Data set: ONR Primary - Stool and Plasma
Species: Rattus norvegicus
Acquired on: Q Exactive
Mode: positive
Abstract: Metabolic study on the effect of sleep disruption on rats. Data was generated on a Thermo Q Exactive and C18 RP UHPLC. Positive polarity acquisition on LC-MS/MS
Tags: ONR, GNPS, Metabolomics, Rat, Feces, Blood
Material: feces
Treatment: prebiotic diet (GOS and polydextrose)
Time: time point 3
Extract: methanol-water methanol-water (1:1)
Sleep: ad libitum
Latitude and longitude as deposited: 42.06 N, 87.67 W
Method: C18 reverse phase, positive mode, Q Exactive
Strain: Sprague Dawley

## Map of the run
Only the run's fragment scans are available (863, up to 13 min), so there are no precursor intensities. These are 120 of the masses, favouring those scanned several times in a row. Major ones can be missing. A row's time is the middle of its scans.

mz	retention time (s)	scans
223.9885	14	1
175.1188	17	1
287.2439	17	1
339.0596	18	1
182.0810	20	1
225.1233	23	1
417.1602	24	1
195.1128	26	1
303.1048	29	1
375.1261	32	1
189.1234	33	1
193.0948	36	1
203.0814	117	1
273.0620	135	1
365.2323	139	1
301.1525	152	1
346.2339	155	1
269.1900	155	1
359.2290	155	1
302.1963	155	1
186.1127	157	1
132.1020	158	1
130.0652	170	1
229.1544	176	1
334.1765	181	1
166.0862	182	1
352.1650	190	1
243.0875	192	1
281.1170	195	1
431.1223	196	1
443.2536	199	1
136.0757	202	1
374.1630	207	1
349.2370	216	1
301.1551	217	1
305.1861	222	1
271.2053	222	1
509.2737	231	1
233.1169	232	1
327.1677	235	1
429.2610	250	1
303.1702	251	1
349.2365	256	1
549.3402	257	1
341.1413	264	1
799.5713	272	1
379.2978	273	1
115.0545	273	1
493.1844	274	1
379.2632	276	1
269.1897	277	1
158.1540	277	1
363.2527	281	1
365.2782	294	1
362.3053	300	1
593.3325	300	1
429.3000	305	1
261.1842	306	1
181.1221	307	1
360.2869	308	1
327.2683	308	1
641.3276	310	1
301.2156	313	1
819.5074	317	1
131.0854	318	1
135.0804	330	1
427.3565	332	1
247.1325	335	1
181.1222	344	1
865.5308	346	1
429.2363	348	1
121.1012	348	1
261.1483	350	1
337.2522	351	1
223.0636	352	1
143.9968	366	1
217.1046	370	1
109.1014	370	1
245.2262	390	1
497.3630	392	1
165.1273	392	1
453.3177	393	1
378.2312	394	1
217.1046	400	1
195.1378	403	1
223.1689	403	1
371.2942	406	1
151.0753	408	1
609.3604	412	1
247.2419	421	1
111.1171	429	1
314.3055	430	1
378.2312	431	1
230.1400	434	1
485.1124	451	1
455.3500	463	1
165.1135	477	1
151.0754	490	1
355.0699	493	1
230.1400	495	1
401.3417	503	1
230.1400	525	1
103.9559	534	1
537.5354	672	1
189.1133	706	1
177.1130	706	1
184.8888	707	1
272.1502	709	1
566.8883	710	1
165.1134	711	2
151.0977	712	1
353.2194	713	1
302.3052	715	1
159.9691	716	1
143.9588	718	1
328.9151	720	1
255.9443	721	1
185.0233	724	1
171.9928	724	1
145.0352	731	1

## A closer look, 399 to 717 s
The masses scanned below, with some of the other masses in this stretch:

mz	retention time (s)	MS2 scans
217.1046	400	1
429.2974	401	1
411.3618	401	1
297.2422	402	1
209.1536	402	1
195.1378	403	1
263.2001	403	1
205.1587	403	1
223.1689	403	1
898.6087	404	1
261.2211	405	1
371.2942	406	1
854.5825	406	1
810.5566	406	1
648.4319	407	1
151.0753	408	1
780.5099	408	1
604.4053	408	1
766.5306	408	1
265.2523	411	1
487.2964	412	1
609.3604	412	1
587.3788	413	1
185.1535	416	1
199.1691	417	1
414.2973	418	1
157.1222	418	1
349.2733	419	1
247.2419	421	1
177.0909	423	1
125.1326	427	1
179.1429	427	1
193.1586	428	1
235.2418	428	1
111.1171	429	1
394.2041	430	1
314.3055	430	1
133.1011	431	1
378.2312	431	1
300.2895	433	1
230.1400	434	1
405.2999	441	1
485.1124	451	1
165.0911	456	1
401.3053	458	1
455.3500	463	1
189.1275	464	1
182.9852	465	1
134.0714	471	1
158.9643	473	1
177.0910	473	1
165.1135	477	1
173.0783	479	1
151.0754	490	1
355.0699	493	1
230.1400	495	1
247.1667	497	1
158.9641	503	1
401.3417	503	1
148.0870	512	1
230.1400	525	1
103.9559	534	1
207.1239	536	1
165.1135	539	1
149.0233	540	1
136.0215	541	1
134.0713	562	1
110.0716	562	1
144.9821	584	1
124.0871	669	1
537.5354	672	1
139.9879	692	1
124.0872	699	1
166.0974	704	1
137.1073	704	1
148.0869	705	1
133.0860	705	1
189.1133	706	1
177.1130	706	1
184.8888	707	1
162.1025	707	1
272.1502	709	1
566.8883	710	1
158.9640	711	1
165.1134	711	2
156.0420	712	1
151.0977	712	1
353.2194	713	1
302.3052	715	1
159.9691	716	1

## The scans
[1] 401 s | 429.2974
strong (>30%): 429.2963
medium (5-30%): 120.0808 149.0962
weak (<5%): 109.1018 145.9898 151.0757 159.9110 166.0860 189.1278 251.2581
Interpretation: Low-mass fragments fit 149.0962 C10H13O+, 120.0808 C8H10N+, 109.1018 C8H13+. Possible markers: 120.0808 (phenylalanine immonium). No confident formula. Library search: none.

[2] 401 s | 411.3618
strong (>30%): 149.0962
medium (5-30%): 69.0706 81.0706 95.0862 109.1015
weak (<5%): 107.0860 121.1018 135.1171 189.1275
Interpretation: Composition C29H47O+; not identified further. Estimated probability 0.92. Likely class: Prenol lipids.
Fragment ions: 189.1275 = C13H17O+; 149.0962 = C10H13O+; 135.1171 = C10H15+; 121.1018 = C9H13+; 109.1015 = C8H13+; 107.0860 = C8H11+; 95.0862 = C7H11+; 81.0706 = C6H9+; 69.0706 = C5H9+

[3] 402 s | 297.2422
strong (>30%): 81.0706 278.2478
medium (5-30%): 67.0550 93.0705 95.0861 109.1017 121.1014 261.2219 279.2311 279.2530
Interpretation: Composition C18H33O3+; not identified further. A better scan would help confirm this. Estimated probability 0.98.
Fragment ions: 261.2219 = C18H29O+ (loss of 2 H2O); 121.1014 = C9H13+; 109.1017 = C8H13+; 95.0861 = C7H11+; 93.0705 = C7H9+; 81.0706 = C6H9+; 67.0550 = C5H7+

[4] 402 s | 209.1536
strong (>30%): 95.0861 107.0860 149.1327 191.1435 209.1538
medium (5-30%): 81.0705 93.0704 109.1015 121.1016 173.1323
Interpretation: Composition C13H21O2+; not identified further. Estimated probability 1.00.
Fragment ions: 209.1538 = C13H21O2+ precursor; 191.1435 = C13H19O+ (loss of H2O); 173.1323 = C13H17+ (loss of 2 H2O); 149.1327 = C11H17+ (loss of C2H4O2); 121.1016 = C9H13+ (loss of C4H8O2); 109.1015 = C8H13+; 107.0860 = C8H11+; 95.0861 = C7H11+; 93.0704 = C7H9+; 81.0705 = C6H9+

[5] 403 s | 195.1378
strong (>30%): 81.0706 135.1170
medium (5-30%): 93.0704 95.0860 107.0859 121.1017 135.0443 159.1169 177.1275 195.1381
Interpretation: Likely formula C12H18O2 ([M+H]+, ion C12H19O2+). Estimated probability 0.95. Likely class: Lactones.
Fragment ions: 195.1381 = C12H19O2+ precursor; 177.1275 = C12H17O+ (loss of H2O); 159.1169 = C12H15+ (loss of 2 H2O); 135.1170 = C10H15+ (loss of C2H4O2); 121.1017 = C9H13+ (loss of C3H6O2); 107.0859 = C8H11+ (loss of C4H8O2); 95.0860 = C7H11+; 93.0704 = C7H9+; 81.0706 = C6H9+

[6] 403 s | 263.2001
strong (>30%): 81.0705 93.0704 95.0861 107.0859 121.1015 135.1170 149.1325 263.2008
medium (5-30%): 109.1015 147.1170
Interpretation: Composition C17H27O2+; not identified further. Estimated probability 1.00.
Fragment ions: 263.2008 = C17H27O2+ precursor; 149.1325 = C11H17+; 147.1170 = C11H15+; 135.1170 = C10H15+; 121.1015 = C9H13+; 109.1015 = C8H13+; 107.0859 = C8H11+; 95.0861 = C7H11+; 93.0704 = C7H9+; 81.0705 = C6H9+

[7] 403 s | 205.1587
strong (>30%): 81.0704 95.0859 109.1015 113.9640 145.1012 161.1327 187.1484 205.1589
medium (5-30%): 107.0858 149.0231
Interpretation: Composition C14H21O+; not identified further. Estimated probability 1.00.
Fragment ions: 205.1589 = C14H21O+ precursor; 187.1484 = C14H19+ (loss of H2O); 161.1327 = C12H17+ (loss of C2H4O); 145.1012 = C11H13+ (loss of C3H8O); 109.1015 = C8H13+ (loss of C6H8O); 107.0858 = C8H11+ (loss of C6H10O); 95.0859 = C7H11+; 81.0704 = C6H9+

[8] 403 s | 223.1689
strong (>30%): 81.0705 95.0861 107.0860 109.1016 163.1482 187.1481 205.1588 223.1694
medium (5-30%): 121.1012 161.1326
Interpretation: Composition C14H23O2+; not identified further. Estimated probability 1.00.
Fragment ions: 223.1694 = C14H23O2+ precursor; 205.1588 = C14H21O+ (loss of H2O); 187.1481 = C14H19+ (loss of 2 H2O); 163.1482 = C12H19+ (loss of C2H4O2); 161.1326 = C12H17+ (loss of C2H6O2); 121.1012 = C9H13+; 109.1016 = C8H13+; 107.0860 = C8H11+; 95.0861 = C7H11+; 81.0705 = C6H9+

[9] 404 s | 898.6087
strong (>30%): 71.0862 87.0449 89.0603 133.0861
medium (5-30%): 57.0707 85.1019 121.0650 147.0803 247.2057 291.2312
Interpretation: Tentatively CCCCCCCCCc1ccc(OCCOCCOCCOCCOCCOCCOCCOCCOCCOCCOCCOCCOCCOCCOCCO)cc1 or a related isomer (C45H84O16, [M+NH4]+). Estimated probability 0.52. Likely class: Phenol ethers.
Fragment ions: 247.2057 = C17H27O+; 147.0803 = C10H11O+; 133.0861 = C6H13O3+; 121.0650 = C8H9O+; 89.0603 = C4H9O2+; 87.0449 = C4H7O2+; 85.1019 = C6H13+; 71.0862 = C5H11+; 57.0707 = C4H9+
Possible structures for C45H84O16 [M+NH4]+ (probability): CCCCCCCCCc1ccc(OCCOCCOCCOCCOCCOCCOCCOCCOCCOCCOCCOCCOCCOCCOCCO)cc1, p=0.38; CCCCCCCCCc1ccccc1OCCOCCOCCOCCOCCOCCOCCOCCOCCOCCOCCOCCOCCOCCOCCO, p=0.06; CCC(C)CCC(CC)c1ccc(OCCOCCOCCOCCOCCOCCOCCOCCOCCOCCOCCOCCOCCOCCOCCO)cc1, p=0.04; CCCCCCC(C)(C)c1ccc(OCCOCCOCCOCCOCCOCCOCCOCCOCCOCCOCCOCCOCCOCCOCCO)cc1, p=0.04; CCCCCC(C)(CC)c1ccc(OCCOCCOCCOCCOCCOCCOCCOCCOCCOCCOCCOCCOCCOCCOCCO)cc1, p=0.03; something else, p=0.45

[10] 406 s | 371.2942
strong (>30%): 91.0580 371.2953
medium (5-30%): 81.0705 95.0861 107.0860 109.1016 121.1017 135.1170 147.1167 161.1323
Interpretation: Composition C25H39O2+; not identified further. Estimated probability 1.00. Likely class: Steroids and steroid derivatives.
Fragment ions: 371.2953 = C25H39O2+ precursor; 161.1323 = C12H17+; 147.1167 = C11H15+; 135.1170 = C10H15+; 121.1017 = C9H13+; 109.1016 = C8H13+; 107.0860 = C8H11+; 95.0861 = C7H11+; 81.0705 = C6H9+

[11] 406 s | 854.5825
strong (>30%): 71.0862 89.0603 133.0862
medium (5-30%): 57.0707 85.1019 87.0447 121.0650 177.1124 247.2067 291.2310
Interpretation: Tentatively CCCCCCCCCc1ccc(OCCOCCOCCOCCOCCOCCOCCOCCOCCOCCOCCOCCOCCOCCO)cc1 or a related isomer (C43H80O15, [M+NH4]+). Estimated probability 0.52.
Fragment ions: 247.2067 = C17H27O+; 177.1124 = C8H17O4+; 133.0862 = C6H13O3+; 121.0650 = C8H9O+; 89.0603 = C4H9O2+; 87.0447 = C4H7O2+; 85.1019 = C6H13+; 71.0862 = C5H11+; 57.0707 = C4H9+
Possible structures for C43H80O15 [M+NH4]+ (probability): CCCCCCCCCc1ccc(OCCOCCOCCOCCOCCOCCOCCOCCOCCOCCOCCOCCOCCOCCO)cc1, p=0.33; CCC(C)CCC(CC)c1ccc(OCCOCCOCCOCCOCCOCCOCCOCCOCCOCCOCCOCCOCCOCCO)cc1, p=0.06; CCCCCCC(C)(C)c1ccc(OCCOCCOCCOCCOCCOCCOCCOCCOCCOCCOCCOCCOCCOCCO)cc1, p=0.04; something else, p=0.57

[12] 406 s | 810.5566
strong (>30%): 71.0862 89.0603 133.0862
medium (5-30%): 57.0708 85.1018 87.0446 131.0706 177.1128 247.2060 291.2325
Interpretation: Likely formula C41H76O14 ([M+NH4]+, ion C41H80NO14+). Estimated probability 0.93. Likely class: Phenol ethers.
Fragment ions: 291.2325 = C19H31O2+; 247.2060 = C17H27O+; 177.1128 = C8H17O4+; 133.0862 = C6H13O3+; 131.0706 = C6H11O3+; 89.0603 = C4H9O2+; 87.0446 = C4H7O2+; 85.1018 = C6H13+; 71.0862 = C5H11+; 57.0708 = C4H9+
Possible structures for C41H76O14 [M+NH4]+ (probability): CCCCCCCCCc1ccc(OCCOCCOCCOCCOCCOCCOCCOCCOCCOCCOCCOCCOCCO)cc1, p=0.46; CCCCCCC(C)(C)c1ccc(OCCOCCOCCOCCOCCOCCOCCOCCOCCOCCOCCOCCOCCO)cc1, p=0.07; CCC(C)CCC(CC)c1ccc(OCCOCCOCCOCCOCCOCCOCCOCCOCCOCCOCCOCCOCCO)cc1, p=0.05; CCCCCC(C)(CC)c1ccc(OCCOCCOCCOCCOCCOCCOCCOCCOCCOCCOCCOCCOCCO)cc1, p=0.04; something else, p=0.38

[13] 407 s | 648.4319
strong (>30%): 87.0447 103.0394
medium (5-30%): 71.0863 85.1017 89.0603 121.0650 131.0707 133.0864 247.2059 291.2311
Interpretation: Likely formula C33H58O11 ([M+NH4]+, ion C33H62NO11+). Estimated probability 0.97.
Fragment ions: 247.2059 = C17H27O+; 133.0864 = C6H13O3+; 131.0707 = C6H11O3+; 121.0650 = C8H9O+; 103.0394 = C4H7O3+; 89.0603 = C4H9O2+; 87.0447 = C4H7O2+; 85.1017 = C6H13+; 71.0863 = C5H11+
Possible structures for C33H58O11 [M+NH4]+ (probability): CCCCCCCCCc1ccc(OCCOCCOCCOCCOCCOCCOCCOCCOCC(=O)O)cc1 (in silico), p=0.11; CCC(C)CCC(CC)c1ccc(OCCOCCOCCOCCOCCOCCOCCOCCOCC(=O)O)cc1, p=0.05; something else, p=0.84

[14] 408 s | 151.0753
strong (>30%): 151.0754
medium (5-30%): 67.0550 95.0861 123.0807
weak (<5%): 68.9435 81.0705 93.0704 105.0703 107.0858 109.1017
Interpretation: Likely formula C9H10O2 ([M+H]+, ion C9H11O2+). Estimated probability 0.71.
Fragment ions: 151.0754 = C9H11O2+ precursor; 123.0807 = C8H11O+ (loss of CO); 107.0858 = C8H11+ (loss of CO2); 105.0703 = C8H9+ (loss of CH2O2); 95.0861 = C7H11+ (loss of C2O2); 93.0704 = C7H9+ (loss of C2H2O2); 81.0705 = C6H9+ (loss of C3H2O2); 67.0550 = C5H7+ (loss of C4H4O2)
Possible structures for C9H10O2 [M+H]+ (probability): 2-Ethyl-4-(2-furanyl)-2-propenal, CCC(C=O)=Cc1ccco1, p=0.12; 2-methyl-3-(3-methylfuran-2-yl)prop-2-enal, CC(C=O)=Cc1occc1C, p=0.06; something else, p=0.82

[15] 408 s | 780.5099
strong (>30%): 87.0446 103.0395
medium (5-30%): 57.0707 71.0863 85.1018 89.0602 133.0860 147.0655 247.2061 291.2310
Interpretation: Likely formula C39H70O14 ([M+NH4]+, ion C39H74NO14+). Estimated probability 0.99.
Fragment ions: 247.2061 = C17H27O+; 147.0655 = C6H11O4+; 133.0860 = C6H13O3+; 103.0395 = C4H7O3+; 89.0602 = C4H9O2+; 87.0446 = C4H7O2+; 85.1018 = C6H13+; 71.0863 = C5H11+; 57.0707 = C4H9+
Possible structures for C39H70O14 [M+NH4]+ (probability): CCCCCCCCCc1ccc(OCCOCCOCCOCCOCCOCCOCCOCCOCCOCCOCCOCC(=O)O)cc1, p=0.43; CCC(C)CCC(CC)c1ccc(OCCOCCOCCOCCOCCOCCOCCOCCOCCOCCOCCOCC(=O)O)cc1, p=0.06; something else, p=0.51

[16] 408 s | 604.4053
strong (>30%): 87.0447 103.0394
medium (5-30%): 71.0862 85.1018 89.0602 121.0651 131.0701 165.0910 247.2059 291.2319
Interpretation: Tentatively CCCCCCCCCc1ccc(OCCOCCOCCOCCOCCOCCOCCOCC(=O)O)cc1 or a related isomer (C31H54O10, [M+NH4]+). Estimated probability 0.52. Likely class: Phenol ethers.
Fragment ions: 291.2319 = C19H31O2+; 247.2059 = C17H27O+; 165.0910 = C10H13O2+; 131.0701 = C6H11O3+; 121.0651 = C8H9O+; 103.0394 = C4H7O3+; 89.0602 = C4H9O2+; 87.0447 = C4H7O2+; 85.1018 = C6H13+; 71.0862 = C5H11+
Possible structures for C31H54O10 [M+NH4]+ (probability): CCCCCCCCCc1ccc(OCCOCCOCCOCCOCCOCCOCCOCC(=O)O)cc1, p=0.39; CCC(C)CCC(CC)c1ccc(OCCOCCOCCOCCOCCOCCOCCOCC(=O)O)cc1, p=0.05; CCCCCCC(C)(C)c1ccc(OCCOCCOCCOCCOCCOCCOCCOCC(=O)O)cc1 (in silico), p=0.03; something else, p=0.53

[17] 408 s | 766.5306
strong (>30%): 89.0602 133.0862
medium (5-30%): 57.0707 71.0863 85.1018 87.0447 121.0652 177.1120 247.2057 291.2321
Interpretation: Tentatively CCCCCCCCCc1ccc(OCCOCCOCCOCCOCCOCCOCCOCCOCCOCCOCCOCCO)cc1 or a related isomer (C39H72O13, [M+NH4]+). Estimated probability 0.53. Likely class: Phenol ethers.
Fragment ions: 291.2321 = C19H31O2+; 247.2057 = C17H27O+; 177.1120 = C8H17O4+; 133.0862 = C6H13O3+; 121.0652 = C8H9O+; 89.0602 = C4H9O2+; 87.0447 = C4H7O2+; 85.1018 = C6H13+; 71.0863 = C5H11+; 57.0707 = C4H9+
Possible structures for C39H72O13 [M+NH4]+ (probability): CCCCCCCCCc1ccc(OCCOCCOCCOCCOCCOCCOCCOCCOCCOCCOCCOCCO)cc1, p=0.34; CCCCCCC(C)(C)c1ccc(OCCOCCOCCOCCOCCOCCOCCOCCOCCOCCOCCOCCO)cc1, p=0.10; CCC(C)CCC(CC)c1ccc(OCCOCCOCCOCCOCCOCCOCCOCCOCCOCCOCCOCCO)cc1, p=0.06; CCCCC(CCCC)c1ccc(OCCOCCOCCOCCOCCOCCOCCOCCOCCOCCOCCOCCO)cc1, p=0.03; something else, p=0.47

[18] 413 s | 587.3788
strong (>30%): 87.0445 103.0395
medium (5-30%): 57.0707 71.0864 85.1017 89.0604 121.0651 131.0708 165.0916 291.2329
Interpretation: Elutes with scan 16, and the two masses fit one molecule, C31H54O10, as [M+NH4]+ there and [M+H]+ here. Likely CCCCCCCCCc1ccc(OCCOCCOCCOCCOCCOCCOCCOCC(=O)O)cc1 (C31H54O10, [M+H]+). Estimated probability 0.74. Likely class: Phenol ethers.
Fragment ions: 291.2329 = C19H31O2+ (*CCOCCOc1ccc(CCCCCCCCC)cc1); 165.0916 = C10H13O2+; 131.0708 = C6H11O3+; 121.0651 = C8H9O+; 103.0395 = C4H7O3+ (*CCOCC(=O)O); 89.0604 = C4H9O2+; 87.0445 = C4H7O2+; 85.1017 = C6H13+ (*CCCCCC); 71.0864 = C5H11+ (*CCCCC); 57.0707 = C4H9+ (*CCCC)
Possible structures for C31H54O10 [M+H]+ (probability): CCCCCCCCCc1ccc(OCCOCCOCCOCCOCCOCCOCCOCC(=O)O)cc1, p=0.74; something else, p=0.26

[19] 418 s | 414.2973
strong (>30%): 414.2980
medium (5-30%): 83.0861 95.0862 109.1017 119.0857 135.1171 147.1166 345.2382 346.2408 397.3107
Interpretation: Likely formula C24H41NO3 ([M+Na]+, ion C24H41NNaO3+). Estimated probability 0.92. Likely class: Benzene and substituted derivatives. This ion alone may not settle the call.
Fragment ions: 414.2980 = C24H41NNaO3+ precursor; 147.1166 = C11H15+; 135.1171 = C10H15+; 119.0857 = C9H11+; 109.1017 = C8H13+; 95.0862 = C7H11+; 83.0861 = C6H11+

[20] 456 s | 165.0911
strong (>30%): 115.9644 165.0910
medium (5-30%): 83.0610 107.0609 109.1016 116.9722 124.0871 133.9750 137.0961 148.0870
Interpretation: Ion formula probably C10H13O2+.

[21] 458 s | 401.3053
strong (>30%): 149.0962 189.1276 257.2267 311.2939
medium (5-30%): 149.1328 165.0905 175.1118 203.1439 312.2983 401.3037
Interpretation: Likely formula C26H40O3 ([M+H]+, ion C26H41O3+). Estimated probability 0.71.
Fragment ions: 401.3037 = C26H41O3+ precursor; 257.2267 = C19H29+; 203.1439 = C14H19O+; 189.1276 = C13H17O+; 175.1118 = C12H15O+; 165.0905 = C10H13O2+; 149.1328 = C11H17+; 149.0962 = C10H13O+

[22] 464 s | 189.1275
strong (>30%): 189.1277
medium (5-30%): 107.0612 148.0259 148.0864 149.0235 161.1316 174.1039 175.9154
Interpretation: Composition C13H17O+; not identified further. A better scan would help confirm this.

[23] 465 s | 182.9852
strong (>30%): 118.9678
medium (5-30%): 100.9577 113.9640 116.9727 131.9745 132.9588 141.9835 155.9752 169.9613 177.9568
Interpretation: Reads as inorganic or metal-containing ion. Estimated probability 0.80.

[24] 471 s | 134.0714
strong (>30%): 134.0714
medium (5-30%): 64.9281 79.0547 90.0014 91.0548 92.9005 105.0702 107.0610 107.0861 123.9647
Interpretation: Likely formula C7H7N3 ([M+H]+, ion C7H8N3+).

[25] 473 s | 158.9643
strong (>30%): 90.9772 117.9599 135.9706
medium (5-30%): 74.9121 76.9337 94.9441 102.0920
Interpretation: Reads as salt cluster ion. Estimated probability 0.80.

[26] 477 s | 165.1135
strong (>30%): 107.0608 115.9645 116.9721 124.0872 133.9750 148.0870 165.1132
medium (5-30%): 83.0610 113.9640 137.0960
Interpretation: Ion formula probably C8H13N4+.

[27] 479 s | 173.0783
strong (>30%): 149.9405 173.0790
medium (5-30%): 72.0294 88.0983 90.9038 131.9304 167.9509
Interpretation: Ion formula probably C6H14NaO4+.

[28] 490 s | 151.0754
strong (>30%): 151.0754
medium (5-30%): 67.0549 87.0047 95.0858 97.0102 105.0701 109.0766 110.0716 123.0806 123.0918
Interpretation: Composition C9H11O2+; not identified further. Estimated probability 0.99.
Fragment ions: 151.0754 = C9H11O2+ precursor; 123.0806 = C8H11O+ (loss of CO); 105.0701 = C8H9+ (loss of CH2O2); 95.0858 = C7H11+ (loss of C2O2); 67.0549 = C5H7+ (loss of C4H4O2)

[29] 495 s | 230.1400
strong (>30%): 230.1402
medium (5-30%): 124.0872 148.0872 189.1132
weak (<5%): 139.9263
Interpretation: Composition C12H16N5+; not identified further. Estimated probability 0.94.
Fragment ions: 230.1402 = C12H16N5+ precursor; 189.1132 = C10H13N4+ (loss of C2H3N); 148.0872 = C8H10N3+ (loss of C4H6N2); 124.0872 = C6H10N3+

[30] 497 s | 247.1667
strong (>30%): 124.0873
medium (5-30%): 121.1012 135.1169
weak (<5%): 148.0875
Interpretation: Composition C12H19N6+; not identified further. Estimated probability 0.98.
Fragment ions: 148.0875 = C8H10N3+ (loss of C4H9N3); 124.0873 = C6H10N3+

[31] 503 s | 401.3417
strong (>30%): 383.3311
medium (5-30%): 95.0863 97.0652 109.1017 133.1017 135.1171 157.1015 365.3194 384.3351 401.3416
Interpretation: Composition C27H45O2+; not identified further. Estimated probability 1.00. Likely class: Steroids and steroid derivatives.
Fragment ions: 401.3416 = C27H45O2+ precursor; 383.3311 = C27H43O+ (loss of H2O); 157.1015 = C12H13+; 135.1171 = C10H15+; 133.1017 = C10H13+; 109.1017 = C8H13+; 97.0652 = C6H9O+; 95.0863 = C7H11+

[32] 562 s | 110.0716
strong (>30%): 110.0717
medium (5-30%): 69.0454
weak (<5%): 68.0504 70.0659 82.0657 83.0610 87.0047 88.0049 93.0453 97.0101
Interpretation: Composition C5H8N3+; not identified further. Estimated probability 1.00.
Fragment ions: 110.0717 = C5H8N3+ precursor; 93.0453 = C5H5N2+ (loss of NH3); 83.0610 = C4H7N2+ (loss of HCN); 70.0659 = C4H8N+ (loss of CN2); 69.0454 = C3H5N2+ (loss of C2H3N); 68.0504 = C4H6N+ (loss of CH2N2)

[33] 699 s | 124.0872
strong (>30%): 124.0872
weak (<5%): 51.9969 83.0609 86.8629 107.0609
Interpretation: Composition C6H10N3+; not identified further. Estimated probability 1.00.
Fragment ions: 124.0872 = C6H10N3+ precursor; 107.0609 = C6H7N2+ (loss of NH3); 83.0609 = C4H7N2+ (loss of C2H3N)

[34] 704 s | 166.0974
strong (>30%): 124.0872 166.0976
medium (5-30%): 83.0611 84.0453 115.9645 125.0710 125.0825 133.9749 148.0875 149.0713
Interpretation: Likely formula C8H11N3O ([M+H]+, ion C8H12N3O+). Estimated probability 0.92.
Fragment ions: 166.0976 = C8H12N3O+ precursor; 149.0713 = C8H9N2O+ (loss of NH3); 148.0875 = C8H10N3+ (loss of H2O); 125.0710 = C6H9N2O+ (loss of C2H3N); 124.0872 = C6H10N3+ (loss of C2H2O); 84.0453 = C4H6NO+ (loss of C4H6N2); 83.0611 = C4H7N2+ (loss of C4H5NO)

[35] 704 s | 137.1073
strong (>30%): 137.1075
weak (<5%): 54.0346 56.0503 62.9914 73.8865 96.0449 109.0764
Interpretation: Likely formula C8H12N2 ([M+H]+, ion C8H13N2+). Estimated probability 0.99.
Fragment ions: 137.1075 = C8H13N2+ precursor; 109.0764 = C6H9N2+ (loss of C2H4); 56.0503 = C3H6N+ (loss of C5H7N); 54.0346 = C3H4N+ (loss of C5H9N)
Possible structures for C8H12N2 [M+H]+ (probability): 2-ethyl-3,5-dimethylpyrazine, CCc1ncc(C)nc1C, p=0.40; 5-ethyl-5-methyl-1,4-diazepine, CCC1(C)C=CN=CC=N1, p=0.07; something else, p=0.53

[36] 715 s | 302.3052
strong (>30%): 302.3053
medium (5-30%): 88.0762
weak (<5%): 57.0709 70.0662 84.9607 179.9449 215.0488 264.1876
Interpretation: Composition C18H40NO2+; not identified further. Estimated probability 1.00.
Fragment ions: 302.3053 = C18H40NO2+ precursor; 88.0762 = C4H10NO+; 70.0662 = C4H8N+; 57.0709 = C4H9+

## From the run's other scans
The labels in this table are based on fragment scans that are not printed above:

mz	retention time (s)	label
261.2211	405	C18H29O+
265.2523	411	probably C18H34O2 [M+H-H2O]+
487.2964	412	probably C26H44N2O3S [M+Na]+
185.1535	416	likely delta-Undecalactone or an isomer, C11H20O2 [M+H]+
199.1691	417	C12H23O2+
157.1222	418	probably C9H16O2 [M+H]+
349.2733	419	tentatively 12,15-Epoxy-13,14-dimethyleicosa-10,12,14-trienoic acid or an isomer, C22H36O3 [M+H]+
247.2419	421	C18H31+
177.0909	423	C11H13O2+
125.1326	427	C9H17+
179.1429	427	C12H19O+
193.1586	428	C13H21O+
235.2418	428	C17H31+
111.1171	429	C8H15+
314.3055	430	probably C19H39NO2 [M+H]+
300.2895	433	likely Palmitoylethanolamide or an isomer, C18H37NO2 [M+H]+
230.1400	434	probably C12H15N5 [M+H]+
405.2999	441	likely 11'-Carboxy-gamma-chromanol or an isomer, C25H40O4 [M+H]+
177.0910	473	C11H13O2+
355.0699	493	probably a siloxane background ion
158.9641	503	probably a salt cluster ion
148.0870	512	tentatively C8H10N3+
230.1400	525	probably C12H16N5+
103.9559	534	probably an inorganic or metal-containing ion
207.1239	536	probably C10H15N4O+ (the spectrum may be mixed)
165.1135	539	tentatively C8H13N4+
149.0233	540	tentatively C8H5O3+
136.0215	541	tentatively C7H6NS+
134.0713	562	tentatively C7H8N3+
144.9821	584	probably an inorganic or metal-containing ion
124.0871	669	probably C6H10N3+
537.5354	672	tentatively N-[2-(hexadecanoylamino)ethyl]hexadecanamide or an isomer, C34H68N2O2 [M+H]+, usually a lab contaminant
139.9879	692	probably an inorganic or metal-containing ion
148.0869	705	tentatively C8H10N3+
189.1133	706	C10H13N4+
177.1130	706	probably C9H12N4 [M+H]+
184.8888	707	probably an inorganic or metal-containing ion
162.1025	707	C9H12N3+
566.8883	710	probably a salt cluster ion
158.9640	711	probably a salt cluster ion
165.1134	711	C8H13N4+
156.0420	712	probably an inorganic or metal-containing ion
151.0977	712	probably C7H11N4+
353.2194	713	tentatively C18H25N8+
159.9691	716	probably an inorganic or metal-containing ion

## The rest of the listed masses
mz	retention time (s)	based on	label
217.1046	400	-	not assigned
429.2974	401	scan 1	not assigned
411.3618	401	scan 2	C29H47O+
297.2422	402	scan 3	probably C18H33O3+
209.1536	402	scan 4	C13H21O2+
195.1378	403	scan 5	probably C12H18O2 [M+H]+
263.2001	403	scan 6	C17H27O2+
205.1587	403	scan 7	C14H21O+
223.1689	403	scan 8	C14H23O2+
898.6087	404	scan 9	tentatively CCCCCCCCCc1ccc(OCCOCCOCCOCCOCCOCCOCCOCCOCCOCCOCCOCCOCCOCCOCCO)cc1 or an isomer, C45H84O16 [M+NH4]+, usually a lab contaminant
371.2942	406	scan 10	C25H39O2+
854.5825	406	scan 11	tentatively CCCCCCCCCc1ccc(OCCOCCOCCOCCOCCOCCOCCOCCOCCOCCOCCOCCOCCOCCO)cc1 or an isomer, C43H80O15 [M+NH4]+, usually a lab contaminant
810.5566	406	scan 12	probably C41H76O14 [M+NH4]+
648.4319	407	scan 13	probably C33H58O11 [M+NH4]+, in a PEG-type series, so probably a contaminant
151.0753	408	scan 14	probably C9H10O2 [M+H]+
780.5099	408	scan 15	probably C39H70O14 [M+NH4]+, in a PEG-type series, so probably a contaminant
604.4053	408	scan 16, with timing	probably [M+NH4]+ of the molecule that gives 587.3788 (C31H54O10), usually a lab contaminant
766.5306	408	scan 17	tentatively CCCCCCCCCc1ccc(OCCOCCOCCOCCOCCOCCOCCOCCOCCOCCOCCOCCO)cc1 or an isomer, C39H72O13 [M+NH4]+, usually a lab contaminant
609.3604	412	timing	probably [M+Na]+ of the molecule that gives 587.3788 (C31H54O10), usually a lab contaminant
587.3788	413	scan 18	likely CCCCCCCCCc1ccc(OCCOCCOCCOCCOCCOCCOCCOCC(=O)O)cc1, C31H54O10 [M+H]+, usually a lab contaminant
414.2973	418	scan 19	probably C24H41NO3 [M+Na]+
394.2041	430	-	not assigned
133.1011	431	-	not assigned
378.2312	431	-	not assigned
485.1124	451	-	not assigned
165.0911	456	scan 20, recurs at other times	tentatively C10H13O2+ (perhaps background, or a peak's tail)
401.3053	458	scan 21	probably C26H40O3 [M+H]+
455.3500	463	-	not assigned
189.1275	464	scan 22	probably C13H17O+
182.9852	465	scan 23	probably an inorganic or metal-containing ion
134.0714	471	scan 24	probably C7H7N3 [M+H]+
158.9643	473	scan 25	probably a salt cluster ion
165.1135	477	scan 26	tentatively C8H13N4+
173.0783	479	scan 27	tentatively C6H14NaO4+
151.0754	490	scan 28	C9H11O2+
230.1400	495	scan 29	C12H16N5+
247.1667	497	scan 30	C12H19N6+
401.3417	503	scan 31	C27H45O2+
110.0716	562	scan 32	C5H8N3+
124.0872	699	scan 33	C6H10N3+
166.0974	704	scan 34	probably C8H11N3O [M+H]+
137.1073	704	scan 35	probably C8H12N2 [M+H]+
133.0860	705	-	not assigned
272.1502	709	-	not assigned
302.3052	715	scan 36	C18H40NO2+

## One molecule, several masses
- At 413 s, 3 masses probably come from one molecule, likely CCCCCCCCCc1ccc(OCCOCCOCCOCCOCCOCCOCCOCC(=O)O)cc1 (C31H54O10), usually a lab contaminant: 587.3788 [M+H]+, 609.3604 [M+Na]+ and 604.4053 [M+NH4]+.